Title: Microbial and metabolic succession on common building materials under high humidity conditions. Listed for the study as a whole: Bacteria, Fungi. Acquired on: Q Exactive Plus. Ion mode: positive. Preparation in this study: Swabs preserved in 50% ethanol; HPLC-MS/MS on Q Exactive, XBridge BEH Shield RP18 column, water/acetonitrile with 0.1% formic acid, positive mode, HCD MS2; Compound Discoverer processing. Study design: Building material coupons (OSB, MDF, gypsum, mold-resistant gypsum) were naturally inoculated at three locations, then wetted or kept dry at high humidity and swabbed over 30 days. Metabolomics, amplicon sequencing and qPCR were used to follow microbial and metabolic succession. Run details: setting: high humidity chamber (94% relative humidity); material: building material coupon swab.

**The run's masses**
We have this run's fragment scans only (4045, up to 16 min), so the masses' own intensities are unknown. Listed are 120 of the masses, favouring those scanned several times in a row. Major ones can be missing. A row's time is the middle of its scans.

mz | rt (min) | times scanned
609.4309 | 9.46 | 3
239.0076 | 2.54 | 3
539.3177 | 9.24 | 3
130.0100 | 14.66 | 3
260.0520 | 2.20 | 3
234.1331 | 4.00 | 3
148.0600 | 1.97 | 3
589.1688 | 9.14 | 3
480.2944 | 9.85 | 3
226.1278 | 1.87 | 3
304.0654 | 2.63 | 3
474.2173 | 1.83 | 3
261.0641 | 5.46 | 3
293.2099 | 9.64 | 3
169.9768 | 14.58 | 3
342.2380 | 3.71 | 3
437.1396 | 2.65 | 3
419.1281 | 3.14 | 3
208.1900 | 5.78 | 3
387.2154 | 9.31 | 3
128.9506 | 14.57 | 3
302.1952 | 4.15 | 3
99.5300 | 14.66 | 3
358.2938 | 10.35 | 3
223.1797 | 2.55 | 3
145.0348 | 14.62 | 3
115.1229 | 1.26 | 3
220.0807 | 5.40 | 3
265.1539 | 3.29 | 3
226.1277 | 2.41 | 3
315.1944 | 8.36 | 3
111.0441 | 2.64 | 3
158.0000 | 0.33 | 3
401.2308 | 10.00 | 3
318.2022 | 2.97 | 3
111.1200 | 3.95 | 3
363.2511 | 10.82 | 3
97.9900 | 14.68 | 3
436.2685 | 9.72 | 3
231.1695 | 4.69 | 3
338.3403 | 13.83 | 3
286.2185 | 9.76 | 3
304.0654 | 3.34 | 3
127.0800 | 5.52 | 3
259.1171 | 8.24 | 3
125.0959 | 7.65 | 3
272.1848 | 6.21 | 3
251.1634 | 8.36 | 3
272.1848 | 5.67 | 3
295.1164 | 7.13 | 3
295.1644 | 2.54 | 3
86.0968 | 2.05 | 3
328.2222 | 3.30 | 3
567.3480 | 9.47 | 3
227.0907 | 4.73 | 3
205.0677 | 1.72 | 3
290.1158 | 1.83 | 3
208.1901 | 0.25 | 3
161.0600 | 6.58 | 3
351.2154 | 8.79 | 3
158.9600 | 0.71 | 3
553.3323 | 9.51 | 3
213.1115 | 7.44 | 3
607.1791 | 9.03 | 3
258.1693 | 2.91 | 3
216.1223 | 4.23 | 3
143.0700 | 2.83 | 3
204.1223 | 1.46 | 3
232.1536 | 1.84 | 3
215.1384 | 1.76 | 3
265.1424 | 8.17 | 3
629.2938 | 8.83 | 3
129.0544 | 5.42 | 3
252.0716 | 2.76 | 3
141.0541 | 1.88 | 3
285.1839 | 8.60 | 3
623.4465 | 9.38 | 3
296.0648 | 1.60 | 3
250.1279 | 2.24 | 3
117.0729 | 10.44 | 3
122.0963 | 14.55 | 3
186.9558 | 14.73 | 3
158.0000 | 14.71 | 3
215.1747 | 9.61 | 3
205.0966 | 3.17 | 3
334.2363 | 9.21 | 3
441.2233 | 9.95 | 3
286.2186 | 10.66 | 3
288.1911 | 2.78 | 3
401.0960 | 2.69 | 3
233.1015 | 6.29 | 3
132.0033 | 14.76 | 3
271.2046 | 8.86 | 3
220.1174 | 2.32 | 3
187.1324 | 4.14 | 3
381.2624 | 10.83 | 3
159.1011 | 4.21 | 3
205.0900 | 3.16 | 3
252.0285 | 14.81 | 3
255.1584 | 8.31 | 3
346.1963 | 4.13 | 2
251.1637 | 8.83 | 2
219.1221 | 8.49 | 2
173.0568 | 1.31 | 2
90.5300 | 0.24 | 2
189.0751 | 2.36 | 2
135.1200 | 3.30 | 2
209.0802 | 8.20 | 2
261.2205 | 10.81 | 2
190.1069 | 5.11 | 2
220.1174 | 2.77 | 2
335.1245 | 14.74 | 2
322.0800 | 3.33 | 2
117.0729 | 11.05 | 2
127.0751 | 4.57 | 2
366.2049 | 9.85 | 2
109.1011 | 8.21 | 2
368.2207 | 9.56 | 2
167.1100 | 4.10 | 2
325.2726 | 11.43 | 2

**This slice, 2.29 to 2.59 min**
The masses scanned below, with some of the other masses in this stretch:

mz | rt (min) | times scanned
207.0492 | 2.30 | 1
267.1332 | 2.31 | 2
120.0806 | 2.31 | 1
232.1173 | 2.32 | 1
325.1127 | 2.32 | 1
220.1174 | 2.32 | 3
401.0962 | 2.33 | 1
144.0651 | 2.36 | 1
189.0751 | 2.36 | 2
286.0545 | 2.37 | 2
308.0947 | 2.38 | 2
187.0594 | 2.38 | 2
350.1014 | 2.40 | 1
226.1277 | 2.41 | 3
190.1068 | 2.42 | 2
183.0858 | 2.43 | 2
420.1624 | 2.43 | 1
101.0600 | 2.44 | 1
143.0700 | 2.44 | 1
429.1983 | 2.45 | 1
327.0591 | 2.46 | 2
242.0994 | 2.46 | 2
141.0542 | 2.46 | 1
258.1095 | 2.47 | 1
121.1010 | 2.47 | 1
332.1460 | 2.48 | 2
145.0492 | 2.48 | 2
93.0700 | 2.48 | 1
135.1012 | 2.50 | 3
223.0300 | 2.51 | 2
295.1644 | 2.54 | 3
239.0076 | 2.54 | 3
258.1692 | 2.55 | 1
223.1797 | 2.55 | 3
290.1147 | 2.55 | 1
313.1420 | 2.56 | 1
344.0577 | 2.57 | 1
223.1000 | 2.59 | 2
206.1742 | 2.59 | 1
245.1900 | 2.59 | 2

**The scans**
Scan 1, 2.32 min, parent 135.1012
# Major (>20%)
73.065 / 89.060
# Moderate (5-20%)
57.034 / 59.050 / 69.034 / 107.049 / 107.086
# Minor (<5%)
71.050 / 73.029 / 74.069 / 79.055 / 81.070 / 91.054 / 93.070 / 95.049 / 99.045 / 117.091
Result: Ion formula C6H15O3+; adduct and structure open. Estimated probability 1.00. Class: Organooxygen compounds.
Peaks: 57.034 = C3H5O+ | 59.050 = C3H7O+ | 69.034 = C4H5O+ | 73.065 = C4H9O+ | 89.060 = C4H9O2+

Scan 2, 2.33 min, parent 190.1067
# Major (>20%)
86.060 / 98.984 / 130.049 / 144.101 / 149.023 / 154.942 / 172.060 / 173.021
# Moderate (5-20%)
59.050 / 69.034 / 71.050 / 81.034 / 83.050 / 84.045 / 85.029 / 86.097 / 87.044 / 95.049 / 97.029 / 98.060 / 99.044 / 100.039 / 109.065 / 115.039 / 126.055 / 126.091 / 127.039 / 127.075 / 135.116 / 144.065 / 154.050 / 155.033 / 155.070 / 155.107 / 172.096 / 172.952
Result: Ion formula C8H16NO4+; adduct and structure open. Estimated probability 0.99.
Peaks: 59.050 = C3H7O+ | 69.034 = C4H5O+ | 71.050 = C4H7O+ | 81.034 = C5H5O+ | 83.050 = C5H7O+ | 84.045 = C4H6NO+ | 85.029 = C4H5O2+ | 86.060 = C4H8NO+ | 86.097 = C5H12N+ | 87.044 = C4H7O2+ | 95.049 = C6H7O+ | 97.029 = C5H5O2+ | 98.060 = C5H8NO+ | 99.044 = C5H7O2+ | 100.039 = C4H6NO2+ | 109.065 = C7H9O+ | 115.039 = C5H7O3+ | 126.055 = C6H8NO2+ | 126.091 = C7H12NO+ | 127.039 = C6H7O3+ | 127.075 = C7H11O2+ | 130.049 = C5H8NO3+ | 144.065 = C6H10NO3+ | 144.101 = C7H14NO2+ | 155.070 = C8H11O3+ | 172.096 = C8H14NO3+

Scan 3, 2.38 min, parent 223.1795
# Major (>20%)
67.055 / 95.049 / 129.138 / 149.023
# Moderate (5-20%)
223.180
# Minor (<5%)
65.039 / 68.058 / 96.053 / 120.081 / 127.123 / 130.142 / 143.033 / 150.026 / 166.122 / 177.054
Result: Ion formula C13H23N2O+; adduct and structure open. Estimated probability 0.99.
Peaks: 67.055 = C5H7+ | 95.049 = C6H7O+ | 129.138 = C7H17N2+ | 166.122 = C10H16NO+ | 223.180 = C13H23N2O+ precursor

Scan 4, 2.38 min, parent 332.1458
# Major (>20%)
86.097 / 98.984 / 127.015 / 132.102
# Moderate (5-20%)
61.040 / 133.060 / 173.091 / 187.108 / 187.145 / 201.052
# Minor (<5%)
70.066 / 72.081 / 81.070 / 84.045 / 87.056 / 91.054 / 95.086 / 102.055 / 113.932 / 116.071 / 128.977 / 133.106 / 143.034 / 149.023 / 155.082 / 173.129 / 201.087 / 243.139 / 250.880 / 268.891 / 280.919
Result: Low-mass fragments fit 173.091 C7H13N2O3+, 86.097 C5H12N+. Often a marker: 86.097 (leucine or isoleucine immonium); isomers are possible.

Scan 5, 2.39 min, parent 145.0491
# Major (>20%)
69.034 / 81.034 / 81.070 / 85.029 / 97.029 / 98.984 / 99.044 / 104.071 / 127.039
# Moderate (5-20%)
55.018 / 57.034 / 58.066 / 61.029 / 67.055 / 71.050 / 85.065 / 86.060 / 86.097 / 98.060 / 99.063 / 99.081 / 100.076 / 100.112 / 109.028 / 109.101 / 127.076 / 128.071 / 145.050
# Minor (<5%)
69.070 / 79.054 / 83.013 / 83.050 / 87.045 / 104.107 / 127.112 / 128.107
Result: Ion formula C6H9O4+; adduct and structure open. Possibly formed in the source. Estimated probability 1.00.
Peaks: 55.018 = C3H3O+ | 57.034 = C3H5O+ | 61.029 = C2H5O2+ | 67.055 = C5H7+ | 69.034 = C4H5O+ | 71.050 = C4H7O+ | 81.034 = C5H5O+ | 85.029 = C4H5O2+ | 97.029 = C5H5O2+ | 99.044 = C5H7O2+ | 109.028 = C6H5O2+ | 127.039 = C6H7O3+ | 145.050 = C6H9O4+ precursor

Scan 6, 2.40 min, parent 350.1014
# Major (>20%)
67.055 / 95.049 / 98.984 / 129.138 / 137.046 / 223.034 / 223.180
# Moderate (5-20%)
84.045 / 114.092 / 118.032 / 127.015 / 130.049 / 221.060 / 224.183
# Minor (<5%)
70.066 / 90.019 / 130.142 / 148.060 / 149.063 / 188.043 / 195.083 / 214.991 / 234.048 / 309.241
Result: Losses from the precursor: C5H7NO3 to 221.060. Low-mass fragments fit 130.049 C5H8NO3+, 129.138 C7H17N2+, 114.092 C6H12NO+, 95.049 C6H7O+, 84.045 C4H6NO+, 67.055 C5H7+.

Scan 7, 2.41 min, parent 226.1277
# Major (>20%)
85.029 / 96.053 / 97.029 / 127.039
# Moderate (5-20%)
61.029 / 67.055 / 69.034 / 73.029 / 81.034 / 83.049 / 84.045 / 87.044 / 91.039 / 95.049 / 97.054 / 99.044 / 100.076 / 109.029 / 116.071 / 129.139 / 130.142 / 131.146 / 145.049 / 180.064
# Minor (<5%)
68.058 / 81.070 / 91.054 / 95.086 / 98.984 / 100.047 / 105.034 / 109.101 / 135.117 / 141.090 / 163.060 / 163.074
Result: C8H20NO6+; most likely C8H16O6 as [M+NH4]+. No structure assigned. Estimated probability 0.93. Class: Organooxygen compounds.
Chance of each structure for C8H16O6 [M+NH4]+: Eleutheroside C, CCOC1OC(CO)C(O)C(O)C1O, p=0.27 | none of these, p=0.73
Peaks: 61.029 = C2H5O2+ | 67.055 = C5H7+ | 69.034 = C4H5O+ | 73.029 = C3H5O2+ | 81.034 = C5H5O+ | 83.049 = C5H7O+ | 85.029 = C4H5O2+ | 87.044 = C4H7O2+ | 91.039 = C3H7O3+ | 95.049 = C6H7O+ | 95.086 = C7H11+ | 97.029 = C5H5O2+ | 99.044 = C5H7O2+ | 109.029 = C6H5O2+ | 127.039 = C6H7O3+ | 145.049 = C6H9O4+

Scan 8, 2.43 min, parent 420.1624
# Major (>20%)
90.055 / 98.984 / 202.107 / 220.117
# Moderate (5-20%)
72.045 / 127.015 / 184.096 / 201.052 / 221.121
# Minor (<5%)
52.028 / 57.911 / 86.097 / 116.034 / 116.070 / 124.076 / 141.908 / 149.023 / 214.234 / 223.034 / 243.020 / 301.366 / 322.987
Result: Low-mass fragments fit 90.055 C3H8NO2+, 72.045 C3H6NO+.

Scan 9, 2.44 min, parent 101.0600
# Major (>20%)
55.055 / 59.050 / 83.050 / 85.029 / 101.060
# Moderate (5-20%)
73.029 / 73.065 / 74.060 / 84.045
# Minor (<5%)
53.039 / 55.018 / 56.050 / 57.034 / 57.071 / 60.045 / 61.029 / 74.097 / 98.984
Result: C5H9O2+; most likely C5H8O2 as [M+H]+. No structure assigned. Estimated probability 0.97.
Chance of each structure for C5H8O2 [M+H]+: Acetylacetone, CC(=O)CC(C)=O, p=0.35 | 4-Oxopentanal, CC(=O)CCC=O, p=0.10 | Glutaraldehyde, O=CCCCC=O, p=0.09 | none of these, p=0.46
Peaks: 53.039 = C4H5+ | 55.018 = C3H3O+ | 55.055 = C4H7+ | 57.034 = C3H5O+ | 59.050 = C3H7O+ | 73.029 = C3H5O2+ | 73.065 = C4H9O+ | 83.050 = C5H7O+ | 85.029 = C4H5O2+ | 101.060 = C5H9O2+ precursor

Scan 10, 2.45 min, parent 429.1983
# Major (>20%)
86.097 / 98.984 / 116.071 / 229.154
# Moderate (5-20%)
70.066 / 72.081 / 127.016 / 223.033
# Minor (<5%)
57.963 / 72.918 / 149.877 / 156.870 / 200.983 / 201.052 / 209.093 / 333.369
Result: Low-mass fragments fit 116.071 C5H10NO2+, 86.097 C5H12N+, 72.081 C4H10N+, 70.066 C4H8N+. Often a marker: 86.097 (leucine or isoleucine immonium); isomers are possible.

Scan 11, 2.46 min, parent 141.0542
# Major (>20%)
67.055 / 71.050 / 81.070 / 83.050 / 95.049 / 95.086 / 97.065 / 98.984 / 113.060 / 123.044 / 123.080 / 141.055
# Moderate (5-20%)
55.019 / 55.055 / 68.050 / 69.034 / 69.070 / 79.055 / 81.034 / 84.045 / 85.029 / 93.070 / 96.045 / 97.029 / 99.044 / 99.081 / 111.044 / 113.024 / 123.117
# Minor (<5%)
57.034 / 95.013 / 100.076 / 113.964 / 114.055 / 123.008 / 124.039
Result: Ion formula C7H9O3+; adduct and structure open. Estimated probability 1.00.
Peaks: 55.019 = C3H3O+ | 55.055 = C4H7+ | 57.034 = C3H5O+ | 67.055 = C5H7+ | 69.034 = C4H5O+ | 69.070 = C5H9+ | 71.050 = C4H7O+ | 79.055 = C6H7+ | 81.034 = C5H5O+ | 83.050 = C5H7O+ | 85.029 = C4H5O2+ | 95.013 = C5H3O2+ | 95.049 = C6H7O+ | 97.029 = C5H5O2+ | 97.065 = C6H9O+ | 99.044 = C5H7O2+ | 111.044 = C6H7O2+ | 113.024 = C5H5O3+ | 113.060 = C6H9O2+ | 123.044 = C7H7O2+ | 141.055 = C7H9O3+ precursor

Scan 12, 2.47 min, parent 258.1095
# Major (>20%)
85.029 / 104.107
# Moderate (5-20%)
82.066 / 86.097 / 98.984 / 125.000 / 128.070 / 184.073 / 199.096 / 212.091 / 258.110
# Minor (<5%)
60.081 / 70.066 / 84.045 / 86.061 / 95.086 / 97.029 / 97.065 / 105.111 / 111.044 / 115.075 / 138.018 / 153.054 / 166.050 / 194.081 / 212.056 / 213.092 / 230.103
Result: Ion formula C8H21NO6P+; adduct and structure open. Estimated probability 0.96.
Peaks: 82.066 = C5H8N+ | 85.029 = C4H5O2+ | 86.097 = C5H12N+ | 97.065 = C6H9O+ | 98.984 = H4O4P+ | 104.107 = C5H14NO+ | 125.000 = C2H6O4P+ | 128.070 = C6H10NO2+ | 184.073 = C5H15NO4P+ | 258.110 = C8H21NO6P+ precursor

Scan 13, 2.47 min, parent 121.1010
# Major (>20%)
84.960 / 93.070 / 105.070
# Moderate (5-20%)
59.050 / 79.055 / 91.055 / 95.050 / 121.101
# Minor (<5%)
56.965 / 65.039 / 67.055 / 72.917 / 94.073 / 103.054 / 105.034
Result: Ion formula C9H13+; adduct and structure open. Estimated probability 1.00.
Peaks: 79.055 = C6H7+ | 91.055 = C7H7+ | 93.070 = C7H9+ | 105.070 = C8H9+ | 121.101 = C9H13+ precursor

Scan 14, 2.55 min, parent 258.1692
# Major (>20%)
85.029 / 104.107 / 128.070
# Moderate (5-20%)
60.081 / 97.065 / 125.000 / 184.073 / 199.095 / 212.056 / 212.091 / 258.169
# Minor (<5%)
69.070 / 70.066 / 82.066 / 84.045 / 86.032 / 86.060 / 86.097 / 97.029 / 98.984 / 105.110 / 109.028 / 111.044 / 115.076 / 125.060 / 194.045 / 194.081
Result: Lipid: CAR 6:1 (C13H23NO4, [M+H]+).
Peaks: 60.081 = C3H10N+ | 85.029 = C4H5O2+ | 86.097 = C5H12N+ | 97.065 = C6H9O+ | 104.107 = C5H14NO+ | 128.070 = C6H10NO2+ | 258.169 = C13H24NO4+ precursor

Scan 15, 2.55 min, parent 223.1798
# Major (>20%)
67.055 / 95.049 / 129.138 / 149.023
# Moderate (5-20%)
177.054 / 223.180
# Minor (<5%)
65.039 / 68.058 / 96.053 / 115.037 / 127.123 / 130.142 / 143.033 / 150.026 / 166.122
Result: C13H23N2O+; most likely C13H22N2O as [M+H]+. No structure assigned. Estimated probability 0.99.
Chance of each structure for C13H22N2O [M+H]+: Nigragillin, CC=CC=CC(=O)N1CC(C)N(C)CC1C, p=0.28 | 1-(2,4,6-trimethylpiperazin-1-yl)hexa-2,4-dien-1-one, CC=CC=CC(=O)N1C(C)CN(C)CC1C, p=0.10 | none of these, p=0.62
Peaks: 67.055 = C5H7+ | 95.049 = C6H7O+ | 129.138 = C7H17N2+ | 166.122 = C10H16NO+ | 223.180 = C13H23N2O+ precursor

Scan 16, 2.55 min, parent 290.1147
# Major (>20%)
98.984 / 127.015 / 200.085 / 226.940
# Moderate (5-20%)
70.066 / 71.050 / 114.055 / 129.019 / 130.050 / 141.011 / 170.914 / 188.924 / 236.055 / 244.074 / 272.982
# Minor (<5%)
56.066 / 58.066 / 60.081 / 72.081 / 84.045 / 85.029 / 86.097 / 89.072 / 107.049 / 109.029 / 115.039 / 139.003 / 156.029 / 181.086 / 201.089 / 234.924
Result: Losses from the precursor: C2H6O to 244.074. Low-mass fragments fit 130.050 C5H8NO3+, 129.019 C5H5O4+, 114.055 C5H8NO2+, 71.050 C4H7O+, 70.066 C4H8N+. Candidate ion formulas, none certain: C12H21NO5P+, score 0.43.

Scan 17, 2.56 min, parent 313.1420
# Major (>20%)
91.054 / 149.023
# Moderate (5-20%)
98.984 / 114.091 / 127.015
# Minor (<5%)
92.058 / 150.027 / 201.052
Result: [M+H]+ of C19H20O4: Benzyl butyl phthalate, CCCCOC(=O)c1ccccc1C(=O)OCc1ccccc1, or an isomer much like it. Estimated probability 0.94. Class: Benzene and substituted derivatives.
Chance of each structure for C19H20O4 [M+H]+: Benzyl butyl phthalate, CCCCOC(=O)c1ccccc1C(=O)OCc1ccccc1, p=0.46 | none of these, p=0.54
Peaks: 91.054 = C7H7+ | 149.023 = C8H5O3+

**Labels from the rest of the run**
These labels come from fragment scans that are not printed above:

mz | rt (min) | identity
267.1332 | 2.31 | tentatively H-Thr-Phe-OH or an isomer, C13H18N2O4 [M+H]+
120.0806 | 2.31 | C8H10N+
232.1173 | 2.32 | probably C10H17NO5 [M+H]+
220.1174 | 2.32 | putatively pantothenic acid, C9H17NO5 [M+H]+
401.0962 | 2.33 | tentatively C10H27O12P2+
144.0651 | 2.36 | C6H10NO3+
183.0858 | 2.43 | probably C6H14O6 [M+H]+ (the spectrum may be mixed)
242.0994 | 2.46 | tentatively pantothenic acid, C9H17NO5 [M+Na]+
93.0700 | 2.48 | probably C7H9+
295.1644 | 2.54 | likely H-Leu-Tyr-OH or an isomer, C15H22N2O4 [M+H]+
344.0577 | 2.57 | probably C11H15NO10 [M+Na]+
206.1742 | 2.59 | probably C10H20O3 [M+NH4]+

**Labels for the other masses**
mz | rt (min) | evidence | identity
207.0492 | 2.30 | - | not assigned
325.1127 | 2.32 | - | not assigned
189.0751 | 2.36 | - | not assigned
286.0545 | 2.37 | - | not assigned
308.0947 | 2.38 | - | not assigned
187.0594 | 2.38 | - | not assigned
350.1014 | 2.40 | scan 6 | not assigned
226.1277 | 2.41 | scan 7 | probably C8H16O6 [M+NH4]+
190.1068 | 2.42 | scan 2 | C8H16NO4+
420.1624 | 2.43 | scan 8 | not assigned
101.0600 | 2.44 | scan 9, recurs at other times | probably C5H8O2 [M+H]+ (perhaps background, or a peak's tail)
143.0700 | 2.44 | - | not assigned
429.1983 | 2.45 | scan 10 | not assigned
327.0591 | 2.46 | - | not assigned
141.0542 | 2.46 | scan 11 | C7H9O3+
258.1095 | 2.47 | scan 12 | C8H21NO6P+
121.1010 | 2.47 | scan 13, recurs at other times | C9H13+ (perhaps background, or a peak's tail)
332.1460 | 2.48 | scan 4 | not assigned
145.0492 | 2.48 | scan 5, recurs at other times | C6H9O4+ (perhaps background, or a peak's tail)
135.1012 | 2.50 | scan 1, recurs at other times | C6H15O3+ (perhaps background, or a peak's tail)
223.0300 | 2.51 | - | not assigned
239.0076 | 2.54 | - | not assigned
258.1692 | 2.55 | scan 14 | CAR 6:1, C13H23NO4 [M+H]+
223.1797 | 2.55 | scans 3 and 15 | probably C13H22N2O [M+H]+
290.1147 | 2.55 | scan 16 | not assigned
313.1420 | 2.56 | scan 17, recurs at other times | Benzyl butyl phthalate or an isomer, C19H20O4 [M+H]+, usually a lab contaminant (perhaps background, or a peak's tail)
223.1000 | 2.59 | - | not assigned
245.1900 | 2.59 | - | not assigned